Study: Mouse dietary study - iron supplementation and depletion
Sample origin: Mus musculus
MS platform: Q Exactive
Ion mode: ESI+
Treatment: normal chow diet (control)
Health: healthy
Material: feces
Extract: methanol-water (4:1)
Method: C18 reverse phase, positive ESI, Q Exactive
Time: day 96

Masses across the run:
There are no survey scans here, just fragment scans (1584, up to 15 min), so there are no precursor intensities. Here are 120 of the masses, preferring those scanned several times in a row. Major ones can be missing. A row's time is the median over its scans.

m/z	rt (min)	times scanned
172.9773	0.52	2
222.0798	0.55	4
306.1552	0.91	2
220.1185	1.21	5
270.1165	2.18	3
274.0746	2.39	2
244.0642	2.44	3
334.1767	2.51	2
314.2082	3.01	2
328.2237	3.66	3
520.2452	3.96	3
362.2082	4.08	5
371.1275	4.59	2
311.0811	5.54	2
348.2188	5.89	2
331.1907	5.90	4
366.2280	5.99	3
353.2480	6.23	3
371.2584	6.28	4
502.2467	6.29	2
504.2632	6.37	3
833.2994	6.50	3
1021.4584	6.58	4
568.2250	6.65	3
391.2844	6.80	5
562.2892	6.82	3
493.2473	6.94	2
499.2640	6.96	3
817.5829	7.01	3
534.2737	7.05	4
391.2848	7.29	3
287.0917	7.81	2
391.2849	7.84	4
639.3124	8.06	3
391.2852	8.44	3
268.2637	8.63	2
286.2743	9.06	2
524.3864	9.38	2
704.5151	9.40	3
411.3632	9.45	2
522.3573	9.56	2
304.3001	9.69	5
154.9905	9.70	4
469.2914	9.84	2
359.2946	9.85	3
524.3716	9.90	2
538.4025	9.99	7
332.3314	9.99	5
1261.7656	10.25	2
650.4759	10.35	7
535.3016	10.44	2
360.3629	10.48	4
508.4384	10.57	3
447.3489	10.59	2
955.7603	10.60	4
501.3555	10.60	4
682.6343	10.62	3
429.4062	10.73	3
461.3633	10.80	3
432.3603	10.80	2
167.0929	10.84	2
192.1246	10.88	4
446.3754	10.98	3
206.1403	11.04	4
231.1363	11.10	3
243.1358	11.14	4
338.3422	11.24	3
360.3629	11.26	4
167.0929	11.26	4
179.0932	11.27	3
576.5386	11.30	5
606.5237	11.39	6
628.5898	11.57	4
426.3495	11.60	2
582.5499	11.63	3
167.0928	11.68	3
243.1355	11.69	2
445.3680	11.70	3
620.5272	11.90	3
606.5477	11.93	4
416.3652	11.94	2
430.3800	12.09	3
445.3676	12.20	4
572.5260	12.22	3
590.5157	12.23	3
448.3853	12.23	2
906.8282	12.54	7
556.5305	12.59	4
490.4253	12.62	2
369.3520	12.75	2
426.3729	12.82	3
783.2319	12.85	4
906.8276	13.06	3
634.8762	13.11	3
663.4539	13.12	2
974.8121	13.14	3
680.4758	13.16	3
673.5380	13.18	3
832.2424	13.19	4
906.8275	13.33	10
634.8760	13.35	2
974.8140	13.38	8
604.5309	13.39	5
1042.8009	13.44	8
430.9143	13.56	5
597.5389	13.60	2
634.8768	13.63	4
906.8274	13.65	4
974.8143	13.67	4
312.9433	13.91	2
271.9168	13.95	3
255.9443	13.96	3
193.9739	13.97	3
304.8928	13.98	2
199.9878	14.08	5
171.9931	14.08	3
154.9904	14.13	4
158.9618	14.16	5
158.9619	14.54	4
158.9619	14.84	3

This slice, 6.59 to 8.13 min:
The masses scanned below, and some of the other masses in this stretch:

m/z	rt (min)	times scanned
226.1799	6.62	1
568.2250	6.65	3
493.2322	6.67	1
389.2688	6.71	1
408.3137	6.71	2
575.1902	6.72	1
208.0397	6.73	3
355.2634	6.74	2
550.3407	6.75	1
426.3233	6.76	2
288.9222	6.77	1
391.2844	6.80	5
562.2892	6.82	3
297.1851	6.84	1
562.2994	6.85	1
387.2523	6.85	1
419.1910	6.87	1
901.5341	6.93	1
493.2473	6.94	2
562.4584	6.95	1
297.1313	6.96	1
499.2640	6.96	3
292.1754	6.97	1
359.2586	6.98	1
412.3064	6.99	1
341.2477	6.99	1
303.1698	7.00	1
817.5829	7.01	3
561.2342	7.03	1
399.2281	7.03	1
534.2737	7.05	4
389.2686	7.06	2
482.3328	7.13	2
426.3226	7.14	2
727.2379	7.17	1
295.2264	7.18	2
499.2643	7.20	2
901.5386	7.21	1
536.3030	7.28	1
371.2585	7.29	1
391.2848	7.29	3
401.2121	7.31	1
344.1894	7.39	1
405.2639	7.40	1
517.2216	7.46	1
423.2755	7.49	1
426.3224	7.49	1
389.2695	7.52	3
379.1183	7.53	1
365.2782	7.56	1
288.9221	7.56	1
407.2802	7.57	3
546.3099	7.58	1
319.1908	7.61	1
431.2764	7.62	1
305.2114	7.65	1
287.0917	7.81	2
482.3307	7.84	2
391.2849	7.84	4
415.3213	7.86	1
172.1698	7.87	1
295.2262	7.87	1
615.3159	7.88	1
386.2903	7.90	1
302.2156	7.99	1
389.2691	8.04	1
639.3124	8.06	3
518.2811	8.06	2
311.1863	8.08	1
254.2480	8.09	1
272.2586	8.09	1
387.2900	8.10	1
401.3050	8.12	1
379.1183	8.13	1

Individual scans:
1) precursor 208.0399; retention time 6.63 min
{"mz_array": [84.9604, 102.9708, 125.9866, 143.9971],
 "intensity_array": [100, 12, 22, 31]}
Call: Probably not a sample metabolite as such: calcium adduct ion, CaC7H10N3O2+.

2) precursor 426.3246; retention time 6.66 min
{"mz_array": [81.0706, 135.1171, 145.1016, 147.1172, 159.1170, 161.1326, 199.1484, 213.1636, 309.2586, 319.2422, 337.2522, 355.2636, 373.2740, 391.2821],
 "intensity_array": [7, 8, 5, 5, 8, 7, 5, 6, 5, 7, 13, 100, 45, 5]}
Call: [M+NH4]+ of C24H40O5: cholic acid, CC(CCC(=O)O)C1CCC2C3C(O)CC4CC(O)CCC4(C)C3CC(O)C12C, or an isomer much like it.
Chance of each structure for C24H40O5 [M+NH4]+: cholic acid, CC(CCC(=O)O)C1CCC2C3C(O)CC4CC(O)CCC4(C)C3CC(O)C12C: 0.44; Muricholic acid, CC(CCC(=O)O)C1CCC2C3C(O)C(O)C4CC(O)CCC4(C)C3CCC12C: 0.10; CC(CCC(=O)O)C1C(O)CC2C3C(O)CC4CCCCC4(C)C3CC(O)C21C: 0.07; CC(CCC(=O)O)C1CC(O)C2C3CCC4CC(O)CCC4(C)C3C(O)CC12C: 0.05; 1,3,12-Trihydroxycholan-24-oic acid, CC(CCC(=O)O)C1CCC2C3CCC4CC(O)CC(O)C4(C)C3CC(O)C12C: 0.04; other: 0.30
Assigned peaks: 81.0706 C6H9+; 135.1171 C10H15+; 145.1016 C11H13+; 147.1172 C11H15+; 159.1170 C12H15+; 161.1326 C12H17+; 199.1484 C15H19+; 213.1636 C16H21+; 309.2586 C23H33+; 337.2522 C24H33O+; 355.2636 C24H35O2+; 373.2740 C24H37O3+ (loss of 2 H2O + NH3)

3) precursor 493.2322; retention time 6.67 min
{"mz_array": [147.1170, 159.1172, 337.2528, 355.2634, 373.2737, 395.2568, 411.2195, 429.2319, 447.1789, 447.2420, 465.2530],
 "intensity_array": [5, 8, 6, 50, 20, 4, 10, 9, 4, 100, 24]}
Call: Small ions: 159.1172 C12H15+, 147.1170 C11H15+.

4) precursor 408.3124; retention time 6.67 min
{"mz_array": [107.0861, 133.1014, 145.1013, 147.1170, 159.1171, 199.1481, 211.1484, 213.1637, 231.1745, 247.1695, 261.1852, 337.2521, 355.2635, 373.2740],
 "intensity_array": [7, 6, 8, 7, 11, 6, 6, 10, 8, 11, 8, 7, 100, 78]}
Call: [M+NH4]+ of C24H38O4; a weak lead is 7alpha-hydroxy-3-oxo-5beta-cholan-24-oate, CC(CCC(=O)O)C1CCC2C3C(O)CC4CC(=O)CCC4(C)C3CCC12C or something close to it. Class: Steroids and steroid derivatives. A better scan would help confirm this.
Assigned peaks: 107.0861 C8H11+; 133.1014 C10H13+; 145.1013 C11H13+; 147.1170 C11H15+; 159.1171 C12H15+; 199.1481 C15H19+; 211.1484 C16H19+; 213.1637 C16H21+; 231.1745 C16H23O+; 247.1695 C16H23O2+; 261.1852 C17H25O2+; 337.2521 C24H33O+; 355.2635 C24H35O2+ (loss of 2 H2O + NH3); 373.2740 C24H37O3+ (loss of H2O + NH3)

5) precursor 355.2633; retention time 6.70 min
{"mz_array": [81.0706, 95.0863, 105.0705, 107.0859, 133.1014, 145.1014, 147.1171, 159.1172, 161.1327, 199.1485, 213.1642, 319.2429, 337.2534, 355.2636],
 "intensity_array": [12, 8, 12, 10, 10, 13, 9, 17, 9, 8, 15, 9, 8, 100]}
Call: The ion is C24H35O2+.
Assigned peaks: 81.0706 C6H9+; 95.0863 C7H11+; 105.0705 C8H9+; 107.0859 C8H11+; 133.1014 C10H13+; 145.1014 C11H13+; 147.1171 C11H15+; 159.1172 C12H15+; 161.1327 C12H17+; 199.1485 C15H19+; 213.1642 C16H21+; 319.2429 C24H31+ (loss of 2 H2O); 337.2534 C24H33O+ (loss of H2O); 355.2636 C24H35O2+ precursor

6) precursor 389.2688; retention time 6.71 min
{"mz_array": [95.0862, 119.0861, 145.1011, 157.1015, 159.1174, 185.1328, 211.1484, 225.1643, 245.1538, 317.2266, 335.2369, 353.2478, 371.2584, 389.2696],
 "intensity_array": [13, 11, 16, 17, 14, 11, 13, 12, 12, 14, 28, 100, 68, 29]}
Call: The ion is C24H37O4+. Class: Steroids and steroid derivatives.
Assigned peaks: 95.0862 C7H11+; 119.0861 C9H11+; 145.1011 C11H13+; 157.1015 C12H13+; 159.1174 C12H15+; 185.1328 C14H17+; 211.1484 C16H19+; 225.1643 C17H21+; 245.1538 C16H21O2+; 317.2266 C24H29+; 335.2369 C24H31O+ (loss of 3 H2O); 353.2478 C24H33O2+ (loss of 2 H2O); 371.2584 C24H35O3+ (loss of H2O); 389.2696 C24H37O4+ precursor

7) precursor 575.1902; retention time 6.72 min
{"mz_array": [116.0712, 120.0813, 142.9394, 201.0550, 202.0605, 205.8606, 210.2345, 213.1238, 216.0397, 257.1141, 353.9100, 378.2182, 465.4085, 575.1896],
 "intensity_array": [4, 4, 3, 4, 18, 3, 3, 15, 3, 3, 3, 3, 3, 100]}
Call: Small ions: 120.0813 C8H10N+, 116.0712 C5H10NO2+.

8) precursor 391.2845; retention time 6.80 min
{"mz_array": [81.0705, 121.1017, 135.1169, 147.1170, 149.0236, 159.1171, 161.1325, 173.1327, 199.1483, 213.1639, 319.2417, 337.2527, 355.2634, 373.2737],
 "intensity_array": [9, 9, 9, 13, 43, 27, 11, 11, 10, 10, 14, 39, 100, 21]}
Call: The ion is C24H39O4+.
Assigned peaks: 81.0705 C6H9+; 121.1017 C9H13+; 135.1169 C10H15+; 147.1170 C11H15+; 149.0236 C8H5O3+; 159.1171 C12H15+; 161.1325 C12H17+; 173.1327 C13H17+; 199.1483 C15H19+; 213.1639 C16H21+; 319.2417 C24H31+; 337.2527 C24H33O+ (loss of 3 H2O); 355.2634 C24H35O2+ (loss of 2 H2O); 373.2737 C24H37O3+ (loss of H2O)

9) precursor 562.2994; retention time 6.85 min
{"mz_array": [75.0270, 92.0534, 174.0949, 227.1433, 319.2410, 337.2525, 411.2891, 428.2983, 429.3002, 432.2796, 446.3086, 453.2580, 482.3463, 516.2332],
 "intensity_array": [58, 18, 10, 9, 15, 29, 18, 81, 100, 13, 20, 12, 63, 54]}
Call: No confident match or formula.

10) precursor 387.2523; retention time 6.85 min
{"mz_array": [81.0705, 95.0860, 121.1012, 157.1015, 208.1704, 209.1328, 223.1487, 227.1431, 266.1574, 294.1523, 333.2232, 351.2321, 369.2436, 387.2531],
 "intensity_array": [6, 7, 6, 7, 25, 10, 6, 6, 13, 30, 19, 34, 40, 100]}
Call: Ion C24H35O4+, likely [M+H]+ of C24H34O4; structure open.
Chance of each structure for C24H34O4 [M+H]+: Bufalin, CC12CCC(O)CC1CCC1C2CCC2(C)C(c3ccc(=O)oc3)CCC12O: 0.07; 12alpha-hydroxy-3-oxochola-4,6-dien-24-oate, CC(CCC(=O)O)C1CCC2C3C=CC4=CC(=O)CCC4(C)C3CC(O)C12C: 0.05; other: 0.88
Assigned peaks: 81.0705 C6H9+; 95.0860 C7H11+; 121.1012 C9H13+; 157.1015 C12H13+; 209.1328 C16H17+; 223.1487 C17H19+; 227.1431 C16H19O+; 333.2232 C24H29O+ (loss of 3 H2O); 351.2321 C24H31O2+ (loss of 2 H2O); 369.2436 C24H33O3+ (loss of H2O); 387.2531 C24H35O4+ precursor

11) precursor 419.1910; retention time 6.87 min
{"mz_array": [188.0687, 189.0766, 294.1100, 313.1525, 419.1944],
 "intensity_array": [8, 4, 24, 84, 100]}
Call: No annotation.

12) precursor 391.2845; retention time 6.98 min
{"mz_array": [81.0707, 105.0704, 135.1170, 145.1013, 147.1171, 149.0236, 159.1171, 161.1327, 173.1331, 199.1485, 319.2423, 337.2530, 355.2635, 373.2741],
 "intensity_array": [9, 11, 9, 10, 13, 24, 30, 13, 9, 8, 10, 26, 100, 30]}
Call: Ion C24H39O4+, likely [M+H]+ of C24H38O4; structure open.
Chance of each structure for C24H38O4 [M+H]+: CC(CCC(=O)O)C1CCC2C3CC(=O)C4CC(O)CCC4(C)C3CCC12C: 0.09; 3beta,7beta-Dihydroxychol-5-en-24-oic Acid, CC(CCC(=O)O)C1CCC2C3C(O)C=C4CC(O)CCC4(C)C3CCC12C: 0.05; other: 0.86
Assigned peaks: 81.0707 C6H9+; 105.0704 C8H9+; 135.1170 C10H15+; 145.1013 C11H13+; 147.1171 C11H15+; 149.0236 C8H5O3+; 159.1171 C12H15+; 161.1327 C12H17+; 173.1331 C13H17+; 199.1485 C15H19+; 319.2423 C24H31+; 337.2530 C24H33O+ (loss of 3 H2O); 355.2635 C24H35O2+ (loss of 2 H2O); 373.2741 C24H37O3+ (loss of H2O)

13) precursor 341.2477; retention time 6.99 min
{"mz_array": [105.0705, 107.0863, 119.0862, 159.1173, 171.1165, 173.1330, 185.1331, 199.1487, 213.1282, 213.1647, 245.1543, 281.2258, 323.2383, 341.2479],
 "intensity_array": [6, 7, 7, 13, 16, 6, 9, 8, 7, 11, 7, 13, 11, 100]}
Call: Ion C23H33O2+, likely [M+H-2H2O]+ of C23H36O4; structure open. Class: Steroids and steroid derivatives.
Chance of each structure for C23H36O4 [M+H-2H2O]+: CC(CC(=O)O)C1CCC2C3C=CC4CC(O)CCC4(C)C3CC(O)C12C: 0.08; CC(CC(=O)O)C1C=CC2C3C(O)CC4CC(O)CCC4(C)C3CCC12C (in silico): 0.03; other: 0.89
Assigned peaks: 105.0705 C8H9+; 107.0863 C8H11+; 119.0862 C9H11+; 159.1173 C12H15+; 171.1165 C13H15+; 173.1330 C13H17+; 185.1331 C14H17+; 199.1487 C15H19+; 213.1282 C15H17O+; 213.1647 C16H21+; 245.1543 C16H21O2+ (loss of C7H12); 323.2383 C23H31O+ (loss of H2O); 341.2479 C23H33O2+ precursor

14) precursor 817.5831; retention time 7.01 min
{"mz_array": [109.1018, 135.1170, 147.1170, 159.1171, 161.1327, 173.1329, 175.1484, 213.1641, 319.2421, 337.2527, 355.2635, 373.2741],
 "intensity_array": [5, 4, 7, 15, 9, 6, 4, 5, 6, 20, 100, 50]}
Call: The ion is C48H81O10+.
Assigned peaks: 109.1018 C8H13+; 135.1170 C10H15+; 147.1170 C11H15+; 159.1171 C12H15+; 161.1327 C12H17+; 173.1329 C13H17+; 175.1484 C13H19+; 213.1641 C16H21+; 319.2421 C24H31+; 337.2527 C24H33O+; 355.2635 C24H35O2+; 373.2741 C24H37O3+

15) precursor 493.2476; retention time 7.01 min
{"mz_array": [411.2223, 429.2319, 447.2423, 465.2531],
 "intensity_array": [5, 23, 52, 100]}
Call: Mass differences fit CO to 465.2531, CH2O2 to 447.2423, CH2O2 + H2O to 429.2319. Formula candidates: C23H41O9S+, score 0.19; C32H33N2O3+, score 0.18.

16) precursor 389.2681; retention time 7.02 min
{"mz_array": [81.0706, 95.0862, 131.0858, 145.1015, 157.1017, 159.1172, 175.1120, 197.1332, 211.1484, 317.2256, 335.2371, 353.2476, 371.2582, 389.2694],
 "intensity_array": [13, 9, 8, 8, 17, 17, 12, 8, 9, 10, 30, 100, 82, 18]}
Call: The ion is C24H37O4+.
Assigned peaks: 81.0706 C6H9+; 95.0862 C7H11+; 131.0858 C10H11+; 145.1015 C11H13+; 157.1017 C12H13+; 159.1172 C12H15+; 175.1120 C12H15O+; 197.1332 C15H17+; 211.1484 C16H19+; 335.2371 C24H31O+ (loss of 3 H2O); 353.2476 C24H33O2+ (loss of 2 H2O); 371.2582 C24H35O3+ (loss of H2O); 389.2694 C24H37O4+ precursor

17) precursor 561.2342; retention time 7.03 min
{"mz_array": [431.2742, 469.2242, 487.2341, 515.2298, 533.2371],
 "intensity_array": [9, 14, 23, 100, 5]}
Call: Mass differences fit CH2O2 to 515.2298, C2H2O3 to 487.2341.

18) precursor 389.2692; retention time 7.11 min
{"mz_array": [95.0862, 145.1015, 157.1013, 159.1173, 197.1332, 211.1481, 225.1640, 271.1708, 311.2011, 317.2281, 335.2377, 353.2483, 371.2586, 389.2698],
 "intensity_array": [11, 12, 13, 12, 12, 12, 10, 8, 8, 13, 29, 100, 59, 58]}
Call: C24H40O6, seen as [M+H-2H2O]+. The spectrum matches 3alpha,6beta,7beta,12alpha-Tetrahydroxy-5beta-cholan-24-oic Acid, CC(CCC(=O)O)C1CCC2C3C(O)C(O)C4CC(O)CCC4(C)C3CC(O)C12C (MSI level 2). Could also be 1beta-Hydroxycholic acid (CC(CCC(=O)O)C1CCC2C3C(O)CC4CC(O)CC(O)C4(C)C3CC(O)C12C).
Assigned peaks: 95.0862 C7H11+; 145.1015 C11H13+; 157.1013 C12H13+; 159.1173 C12H15+; 197.1332 C15H17+; 211.1481 C16H19+; 225.1640 C17H21+; 271.1708 C18H23O2+; 311.2011 C21H27O2+; 317.2281 C24H29+; 335.2377 C24H31O+ (loss of 3 H2O); 353.2483 C24H33O2+ (loss of 2 H2O); 371.2586 C24H35O3+ (loss of H2O); 389.2698 C24H37O4+ precursor

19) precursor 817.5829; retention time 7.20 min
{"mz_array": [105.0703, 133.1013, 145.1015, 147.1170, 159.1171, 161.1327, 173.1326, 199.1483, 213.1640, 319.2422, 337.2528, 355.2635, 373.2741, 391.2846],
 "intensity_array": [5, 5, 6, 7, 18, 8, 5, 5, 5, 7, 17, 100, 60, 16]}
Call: The ion is C48H81O10+.
Assigned peaks: 105.0703 C8H9+; 133.1013 C10H13+; 145.1015 C11H13+; 147.1170 C11H15+; 159.1171 C12H15+; 161.1327 C12H17+; 173.1326 C13H17+; 199.1483 C15H19+; 213.1640 C16H21+; 319.2422 C24H31+; 337.2528 C24H33O+; 355.2635 C24H35O2+; 373.2741 C24H37O3+; 391.2846 C24H39O4+

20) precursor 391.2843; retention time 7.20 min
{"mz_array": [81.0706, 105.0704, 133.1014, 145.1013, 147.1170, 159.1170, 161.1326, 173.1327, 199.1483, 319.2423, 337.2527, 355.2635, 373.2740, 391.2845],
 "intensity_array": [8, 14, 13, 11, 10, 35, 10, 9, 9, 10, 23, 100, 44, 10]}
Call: The ion is C24H39O4+. Class: Steroids and steroid derivatives.
Assigned peaks: 81.0706 C6H9+; 105.0704 C8H9+; 133.1014 C10H13+; 145.1013 C11H13+; 147.1170 C11H15+; 159.1170 C12H15+; 161.1326 C12H17+; 173.1327 C13H17+; 199.1483 C15H19+; 319.2423 C24H31+; 337.2527 C24H33O+ (loss of 3 H2O); 355.2635 C24H35O2+ (loss of 2 H2O); 373.2740 C24H37O3+ (loss of H2O); 391.2845 C24H39O4+ precursor

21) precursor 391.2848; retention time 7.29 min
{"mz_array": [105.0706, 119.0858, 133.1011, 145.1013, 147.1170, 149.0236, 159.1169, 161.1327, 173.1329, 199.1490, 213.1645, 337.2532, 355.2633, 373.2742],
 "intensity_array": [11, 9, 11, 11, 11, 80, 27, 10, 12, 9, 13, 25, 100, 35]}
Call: The ion is C24H39O4+. Class: Steroids and steroid derivatives.
Assigned peaks: 105.0706 C8H9+; 119.0858 C9H11+; 133.1011 C10H13+; 145.1013 C11H13+; 147.1170 C11H15+; 149.0236 C8H5O3+; 159.1169 C12H15+; 161.1327 C12H17+; 173.1329 C13H17+; 199.1490 C15H19+; 213.1645 C16H21+; 337.2532 C24H33O+ (loss of 3 H2O); 355.2633 C24H35O2+ (loss of 2 H2O); 373.2742 C24H37O3+ (loss of H2O)

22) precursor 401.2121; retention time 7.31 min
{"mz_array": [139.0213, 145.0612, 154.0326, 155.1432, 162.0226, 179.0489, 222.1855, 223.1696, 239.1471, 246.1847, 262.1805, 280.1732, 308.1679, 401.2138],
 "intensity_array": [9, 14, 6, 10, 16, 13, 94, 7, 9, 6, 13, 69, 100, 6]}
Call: Ion C19H33N2O5S+, likely [M+H]+ of C19H32N2O5S; structure open. Class: Carboxylic acids and derivatives.
Assigned peaks: 139.0213 C7H7OS+; 145.0612 C5H9N2O3+; 154.0326 C7H8NOS+; 155.1432 C10H19O+; 162.0226 C5H8NO3S+; 222.1855 C14H24NO+; 223.1696 C14H23O2+; 239.1471 C14H23OS+; 262.1805 C16H24NO2+; 280.1732 C16H26NOS+; 308.1679 C17H26NO2S+ (loss of C2H7NO3); 401.2138 C19H33N2O5S+ precursor

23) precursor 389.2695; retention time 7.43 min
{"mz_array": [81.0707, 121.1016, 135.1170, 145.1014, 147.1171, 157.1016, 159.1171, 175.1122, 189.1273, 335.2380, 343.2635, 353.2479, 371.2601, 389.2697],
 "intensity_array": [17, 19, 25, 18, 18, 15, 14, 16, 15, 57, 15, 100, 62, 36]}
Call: The ion is C24H37O4+.
Assigned peaks: 81.0707 C6H9+; 121.1016 C9H13+; 135.1170 C10H15+; 145.1014 C11H13+; 147.1171 C11H15+; 157.1016 C12H13+; 159.1171 C12H15+; 175.1122 C12H15O+; 189.1273 C13H17O+; 335.2380 C24H31O+ (loss of 3 H2O); 343.2635 C23H35O2+ (loss of CH2O2); 353.2479 C24H33O2+ (loss of 2 H2O); 371.2601 C24H35O3+ (loss of H2O); 389.2697 C24H37O4+ precursor

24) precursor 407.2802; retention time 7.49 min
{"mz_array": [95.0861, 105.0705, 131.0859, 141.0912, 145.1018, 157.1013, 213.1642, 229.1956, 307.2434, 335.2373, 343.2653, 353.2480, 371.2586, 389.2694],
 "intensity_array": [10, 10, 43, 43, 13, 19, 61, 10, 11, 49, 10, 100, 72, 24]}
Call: Formula C24H38O5, ion [M+H]+. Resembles 3-alpha-7-beta-12-keto (C1C(O)C2C(CC(=O)C3(C)C(C(C)CCC(=O)O)CCC23)C2(C)CCC(O)CC12) but not peak for peak; possibly an isomer. Ambiguous: CC(CCC(=O)O)C1CCC2C3C(=O)C(O)C4CC(O)CCC4(C)C3CCC12C fits too.
Assigned peaks: 95.0861 C7H11+; 105.0705 C8H9+; 131.0859 C10H11+; 145.1018 C11H13+; 157.1013 C12H13+; 213.1642 C16H21+; 307.2434 C23H31+; 335.2373 C24H31O+; 343.2653 C23H35O2+ (loss of CH2O2 + H2O); 353.2480 C24H33O2+ (loss of 3 H2O); 371.2586 C24H35O3+ (loss of 2 H2O); 389.2694 C24H37O4+ (loss of H2O)

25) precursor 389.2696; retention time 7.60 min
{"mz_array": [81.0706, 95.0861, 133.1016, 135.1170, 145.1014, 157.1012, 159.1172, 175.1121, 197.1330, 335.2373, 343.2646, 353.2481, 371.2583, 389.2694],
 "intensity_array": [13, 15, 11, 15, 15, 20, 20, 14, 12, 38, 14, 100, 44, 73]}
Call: The ion is C24H37O4+.
Assigned peaks: 81.0706 C6H9+; 95.0861 C7H11+; 133.1016 C10H13+; 135.1170 C10H15+; 145.1014 C11H13+; 157.1012 C12H13+; 159.1172 C12H15+; 175.1121 C12H15O+; 197.1330 C15H17+; 335.2373 C24H31O+ (loss of 3 H2O); 343.2646 C23H35O2+ (loss of CH2O2); 353.2481 C24H33O2+ (loss of 2 H2O); 371.2583 C24H35O3+ (loss of H2O); 389.2694 C24H37O4+ precursor

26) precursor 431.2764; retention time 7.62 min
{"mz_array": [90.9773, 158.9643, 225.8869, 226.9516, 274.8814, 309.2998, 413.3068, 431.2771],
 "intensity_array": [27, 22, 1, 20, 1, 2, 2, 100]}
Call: Tentative composition C24H40NaO5+. This ion alone may not settle the call.

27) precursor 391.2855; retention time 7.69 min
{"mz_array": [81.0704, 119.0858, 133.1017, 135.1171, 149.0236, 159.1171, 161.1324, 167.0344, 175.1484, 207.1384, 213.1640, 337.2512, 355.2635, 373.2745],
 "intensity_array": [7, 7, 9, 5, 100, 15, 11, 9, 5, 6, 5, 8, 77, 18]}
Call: The ion is C24H39O4+.
Assigned peaks: 81.0704 C6H9+; 119.0858 C9H11+; 133.1017 C10H13+; 135.1171 C10H15+; 149.0236 C8H5O3+; 159.1171 C12H15+; 161.1324 C12H17+; 167.0344 C8H7O4+; 175.1484 C13H19+; 207.1384 C13H19O2+; 213.1640 C16H21+; 355.2635 C24H35O2+ (loss of 2 H2O); 373.2745 C24H37O3+ (loss of H2O)

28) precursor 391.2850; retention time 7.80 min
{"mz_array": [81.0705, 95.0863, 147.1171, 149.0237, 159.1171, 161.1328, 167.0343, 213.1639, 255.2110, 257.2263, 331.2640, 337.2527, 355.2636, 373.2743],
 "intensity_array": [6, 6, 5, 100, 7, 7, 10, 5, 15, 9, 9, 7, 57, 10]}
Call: The ion is C24H39O4+.
Assigned peaks: 81.0705 C6H9+; 95.0863 C7H11+; 147.1171 C11H15+; 149.0237 C8H5O3+; 159.1171 C12H15+; 161.1328 C12H17+; 167.0343 C8H7O4+; 213.1639 C16H21+; 255.2110 C19H27+; 257.2263 C19H29+; 331.2640 C22H35O2+ (loss of C2H4O2); 337.2527 C24H33O+ (loss of 3 H2O); 355.2636 C24H35O2+ (loss of 2 H2O); 373.2743 C24H37O3+ (loss of H2O)

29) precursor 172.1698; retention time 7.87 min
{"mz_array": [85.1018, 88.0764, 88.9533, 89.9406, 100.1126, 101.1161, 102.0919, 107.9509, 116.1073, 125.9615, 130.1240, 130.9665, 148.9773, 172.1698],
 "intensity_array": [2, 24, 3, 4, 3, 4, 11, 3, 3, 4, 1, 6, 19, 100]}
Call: Ion C10H22NO+, likely [M+H]+ of C10H21NO; structure open.

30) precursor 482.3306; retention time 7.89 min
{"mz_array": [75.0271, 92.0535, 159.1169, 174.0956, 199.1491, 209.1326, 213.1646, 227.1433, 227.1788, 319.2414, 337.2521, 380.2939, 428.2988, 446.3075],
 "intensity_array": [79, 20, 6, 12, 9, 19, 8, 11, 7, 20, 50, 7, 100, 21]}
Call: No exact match. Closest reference: Met-CA, CSCCC(NC(=O)CCC(C)C1CCC2C3C(O)CC4CC(O)CCC4(C)C3CC(O)C12C)C(=O)O ([M+H]+ 540.3353), shifted by -58.0055 (-C2H2O2). Ion C27H48NO4S+, neutral C27H47NO4S. The link is tentative.
Assigned peaks: 75.0271 C3H7S+; 92.0535 C3H10NS+; 159.1169 C12H15+; 174.0956 C8H16NOS+; 199.1491 C15H19+; 209.1326 C16H17+; 213.1646 C16H21+; 227.1433 C16H19O+; 337.2521 C24H33O+; 428.2988 C27H42NOS+ (loss of 3 H2O)

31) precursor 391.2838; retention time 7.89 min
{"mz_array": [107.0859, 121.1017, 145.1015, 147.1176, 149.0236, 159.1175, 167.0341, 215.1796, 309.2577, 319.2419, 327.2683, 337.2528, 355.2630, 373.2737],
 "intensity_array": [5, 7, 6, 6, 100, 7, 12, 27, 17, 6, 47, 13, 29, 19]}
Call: Level 3: C24H38O4 | [M+H]+ | 12-Ketolithocholic acid or isomer | CC(CCC(=O)O)C1CCC2C3CCC4CC(O)CCC4(C)C3CC(=O)C12C.
Assigned peaks: 107.0859 C8H11+; 121.1017 C9H13+; 145.1015 C11H13+; 147.1176 C11H15+; 149.0236 C8H5O3+; 159.1175 C12H15+; 167.0341 C8H7O4+; 215.1796 C16H23+; 309.2577 C23H33+; 319.2419 C24H31+; 327.2683 C23H35O+ (loss of CH2O2 + H2O); 337.2528 C24H33O+ (loss of 3 H2O); 355.2630 C24H35O2+ (loss of 2 H2O); 373.2737 C24H37O3+ (loss of H2O)

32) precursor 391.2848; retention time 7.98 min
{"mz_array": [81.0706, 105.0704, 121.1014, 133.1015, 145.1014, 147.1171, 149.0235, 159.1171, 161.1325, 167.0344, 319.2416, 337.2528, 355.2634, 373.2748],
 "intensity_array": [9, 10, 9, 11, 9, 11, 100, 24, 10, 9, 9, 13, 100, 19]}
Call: The ion is C24H39O4+.
Assigned peaks: 81.0706 C6H9+; 105.0704 C8H9+; 121.1014 C9H13+; 133.1015 C10H13+; 145.1014 C11H13+; 147.1171 C11H15+; 149.0235 C8H5O3+; 159.1171 C12H15+; 161.1325 C12H17+; 167.0344 C8H7O4+; 319.2416 C24H31+; 337.2528 C24H33O+ (loss of 3 H2O); 355.2634 C24H35O2+ (loss of 2 H2O); 373.2748 C24H37O3+ (loss of H2O)

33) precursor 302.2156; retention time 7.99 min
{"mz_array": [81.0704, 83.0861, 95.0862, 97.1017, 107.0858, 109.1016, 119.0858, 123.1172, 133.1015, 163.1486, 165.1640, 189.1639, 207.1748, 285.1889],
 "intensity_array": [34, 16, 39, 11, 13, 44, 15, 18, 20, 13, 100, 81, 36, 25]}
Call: Tentative composition C16H32NO2S+.
Assigned peaks: 81.0704 C6H9+; 83.0861 C6H11+; 95.0862 C7H11+; 97.1017 C7H13+; 107.0858 C8H11+; 109.1016 C8H13+; 119.0858 C9H11+; 123.1172 C9H15+; 133.1015 C10H13+; 163.1486 C12H19+; 165.1640 C12H21+; 189.1639 C14H21+; 207.1748 C14H23O+; 285.1889 C16H29O2S+ (loss of NH3)

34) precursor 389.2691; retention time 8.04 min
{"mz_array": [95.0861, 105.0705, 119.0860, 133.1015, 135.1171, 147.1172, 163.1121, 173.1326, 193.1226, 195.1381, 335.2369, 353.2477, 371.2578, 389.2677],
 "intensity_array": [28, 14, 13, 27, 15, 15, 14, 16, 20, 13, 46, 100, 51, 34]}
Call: The ion is C24H37O4+. Class: Steroids and steroid derivatives.
Assigned peaks: 95.0861 C7H11+; 105.0705 C8H9+; 119.0860 C9H11+; 133.1015 C10H13+; 135.1171 C10H15+; 147.1172 C11H15+; 163.1121 C11H15O+; 173.1326 C13H17+; 193.1226 C12H17O2+; 195.1381 C12H19O2+; 335.2369 C24H31O+ (loss of 3 H2O); 353.2477 C24H33O2+ (loss of 2 H2O); 371.2578 C24H35O3+ (loss of H2O); 389.2677 C24H37O4+ precursor

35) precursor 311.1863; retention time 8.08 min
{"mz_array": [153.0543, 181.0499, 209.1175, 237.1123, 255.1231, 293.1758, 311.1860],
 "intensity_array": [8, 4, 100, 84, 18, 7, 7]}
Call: Ion C17H27O5+, likely [M+H]+ of C17H26O5; structure open.
Assigned peaks: 153.0543 C8H9O3+; 181.0499 C9H9O4+; 209.1175 C12H17O3+; 237.1123 C13H17O4+ (loss of C4H10O); 255.1231 C13H19O5+ (loss of C4H8); 293.1758 C17H25O4+ (loss of H2O); 311.1860 C17H27O5+ precursor

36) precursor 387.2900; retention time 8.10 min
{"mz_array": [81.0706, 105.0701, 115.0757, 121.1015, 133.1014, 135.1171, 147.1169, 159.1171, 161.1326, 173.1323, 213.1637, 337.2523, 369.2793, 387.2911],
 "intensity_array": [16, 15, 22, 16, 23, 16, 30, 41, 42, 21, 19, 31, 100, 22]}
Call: [M+H-2H2O]+ of C25H42O5; probably COC(=O)CCC(C)C1CCC2C3C(O)C(O)C4CC(O)CCC4(C)C3CCC12C or a near isomer.
Chance of each structure: COC(=O)CCC(C)C1CCC2C3C(O)C(O)C4CC(O)CCC4(C)C3CCC12C as [M+H-2H2O]+: 0.23; COC(=O)CCC(C)C1CCC2C3C(O)CC4(O)CC(O)CCC4(C)C3CCC12C as [M+H-2H2O]+: 0.08; COC(=O)CCC(C)C1CCC2C3CC(=O)C4CC(O)CCC4(C)C3CCC12C as [M+H-H2O]+: 0.04; other: 0.65
Assigned peaks: 81.0706 C6H9+; 105.0701 C8H9+; 115.0757 C6H11O2+; 121.1015 C9H13+; 133.1014 C10H13+; 135.1171 C10H15+; 147.1169 C11H15+; 159.1171 C12H15+; 161.1326 C12H17+; 173.1323 C13H17+; 213.1637 C16H21+; 337.2523 C24H33O+; 369.2793 C25H37O2+ (loss of H2O); 387.2911 C25H39O3+ precursor

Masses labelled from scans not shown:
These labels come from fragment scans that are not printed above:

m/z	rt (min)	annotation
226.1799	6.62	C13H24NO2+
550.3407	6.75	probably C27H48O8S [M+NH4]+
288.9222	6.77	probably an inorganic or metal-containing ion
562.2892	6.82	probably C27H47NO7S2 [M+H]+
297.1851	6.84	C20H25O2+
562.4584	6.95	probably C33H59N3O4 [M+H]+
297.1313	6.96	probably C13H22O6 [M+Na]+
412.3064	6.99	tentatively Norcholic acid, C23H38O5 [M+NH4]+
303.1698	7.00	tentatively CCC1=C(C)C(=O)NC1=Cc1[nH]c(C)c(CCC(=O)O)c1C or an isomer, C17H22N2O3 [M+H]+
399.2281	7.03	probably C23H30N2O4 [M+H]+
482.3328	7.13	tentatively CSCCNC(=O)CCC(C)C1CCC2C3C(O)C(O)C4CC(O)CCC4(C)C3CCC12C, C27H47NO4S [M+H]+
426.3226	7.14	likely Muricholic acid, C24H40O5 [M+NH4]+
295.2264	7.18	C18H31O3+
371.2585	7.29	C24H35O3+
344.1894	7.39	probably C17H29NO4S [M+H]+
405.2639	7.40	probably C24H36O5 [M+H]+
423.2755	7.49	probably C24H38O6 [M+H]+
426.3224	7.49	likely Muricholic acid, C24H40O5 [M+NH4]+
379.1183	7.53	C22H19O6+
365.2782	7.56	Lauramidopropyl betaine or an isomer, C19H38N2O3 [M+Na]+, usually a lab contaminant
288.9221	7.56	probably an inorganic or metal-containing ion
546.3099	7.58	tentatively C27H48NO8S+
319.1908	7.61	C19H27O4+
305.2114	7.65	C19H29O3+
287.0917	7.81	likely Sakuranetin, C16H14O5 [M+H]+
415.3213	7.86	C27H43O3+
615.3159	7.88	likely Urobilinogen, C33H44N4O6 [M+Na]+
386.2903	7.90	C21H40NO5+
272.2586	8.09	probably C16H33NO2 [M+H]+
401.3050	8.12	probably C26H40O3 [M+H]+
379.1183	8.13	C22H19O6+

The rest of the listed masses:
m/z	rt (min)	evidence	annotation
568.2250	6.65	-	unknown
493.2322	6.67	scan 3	unknown
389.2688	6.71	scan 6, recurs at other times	C24H37O4+ (perhaps background, or a peak's tail)
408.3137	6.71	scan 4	tentatively 7alpha-hydroxy-3-oxo-5beta-cholan-24-oate or an isomer, C24H38O4 [M+NH4]+
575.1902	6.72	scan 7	unknown
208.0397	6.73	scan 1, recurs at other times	probably a calcium adduct ion (perhaps background, or a peak's tail)
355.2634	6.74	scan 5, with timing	probably [M+H-2H2O]+ of the molecule that gives 391.2844 (C24H38O4)
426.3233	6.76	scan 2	cholic acid or an isomer, C24H40O5 [M+NH4]+
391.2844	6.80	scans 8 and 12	probably C24H38O4 [M+H]+
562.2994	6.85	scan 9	unknown
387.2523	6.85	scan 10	probably C24H34O4 [M+H]+
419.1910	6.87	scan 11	unknown
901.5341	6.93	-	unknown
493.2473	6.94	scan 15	unknown
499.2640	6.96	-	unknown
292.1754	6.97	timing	probably [M+NH4]+ of the molecule that gives 297.1313 (C13H22O6)
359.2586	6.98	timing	probably [M+H-2H2O]+ of the molecule that gives 412.3064 (tentatively Norcholic acid)
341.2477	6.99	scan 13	probably C23H36O4 [M+H-2H2O]+
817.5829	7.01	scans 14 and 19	C48H81O10+
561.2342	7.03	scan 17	unknown
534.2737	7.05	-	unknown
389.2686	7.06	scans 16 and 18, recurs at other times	putatively 3alpha,6beta,7beta,12alpha-Tetrahydroxy-5beta-cholan-24-oic Acid or an isomer, C24H40O6 [M+H-2H2O]+ (perhaps background, or a peak's tail)
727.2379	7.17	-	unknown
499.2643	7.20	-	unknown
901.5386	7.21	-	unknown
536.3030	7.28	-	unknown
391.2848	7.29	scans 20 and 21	C24H39O4+
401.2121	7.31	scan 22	probably C19H32N2O5S [M+H]+
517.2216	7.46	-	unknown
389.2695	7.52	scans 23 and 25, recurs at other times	C24H37O4+ (perhaps background, or a peak's tail)
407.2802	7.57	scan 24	tentatively 3-alpha-7-beta-12-keto or an isomer, C24H38O5 [M+H]+
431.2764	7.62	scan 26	tentatively C24H40NaO5+
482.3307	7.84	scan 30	probably C27H47NO4S [M+H]+
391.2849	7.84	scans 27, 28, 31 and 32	tentatively 12-Ketolithocholic acid or an isomer, C24H38O4 [M+H]+
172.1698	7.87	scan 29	probably C10H21NO [M+H]+
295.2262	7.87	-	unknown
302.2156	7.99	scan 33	tentatively C16H32NO2S+
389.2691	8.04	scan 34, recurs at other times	C24H37O4+ (perhaps background, or a peak's tail)
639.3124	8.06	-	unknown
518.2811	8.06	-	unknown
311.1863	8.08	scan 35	probably C17H26O5 [M+H]+
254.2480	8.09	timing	probably [M+H-H2O]+ of the molecule that gives 272.2586 (C16H33NO2)
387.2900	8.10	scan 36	likely COC(=O)CCC(C)C1CCC2C3C(O)C(O)C4CC(O)CCC4(C)C3CCC12C or an isomer, C25H42O5 [M+H-2H2O]+

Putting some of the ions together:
- At 6.80 min, 2 masses probably come from one molecule, C24H38O4: 391.2844 [M+H]+ and 355.2634 [M+H-2H2O]+.
- At 6.96 min, 2 masses probably come from one molecule, C13H22O6: 297.1313 [M+Na]+ and 292.1754 [M+NH4]+.
- At 6.99 min, 2 masses probably come from one molecule, tentatively Norcholic acid (C23H38O5): 412.3064 [M+NH4]+ and 359.2586 [M+H-2H2O]+.
- At 8.09 min, 2 masses probably come from one molecule, C16H33NO2: 272.2586 [M+H]+ and 254.2480 [M+H-H2O]+.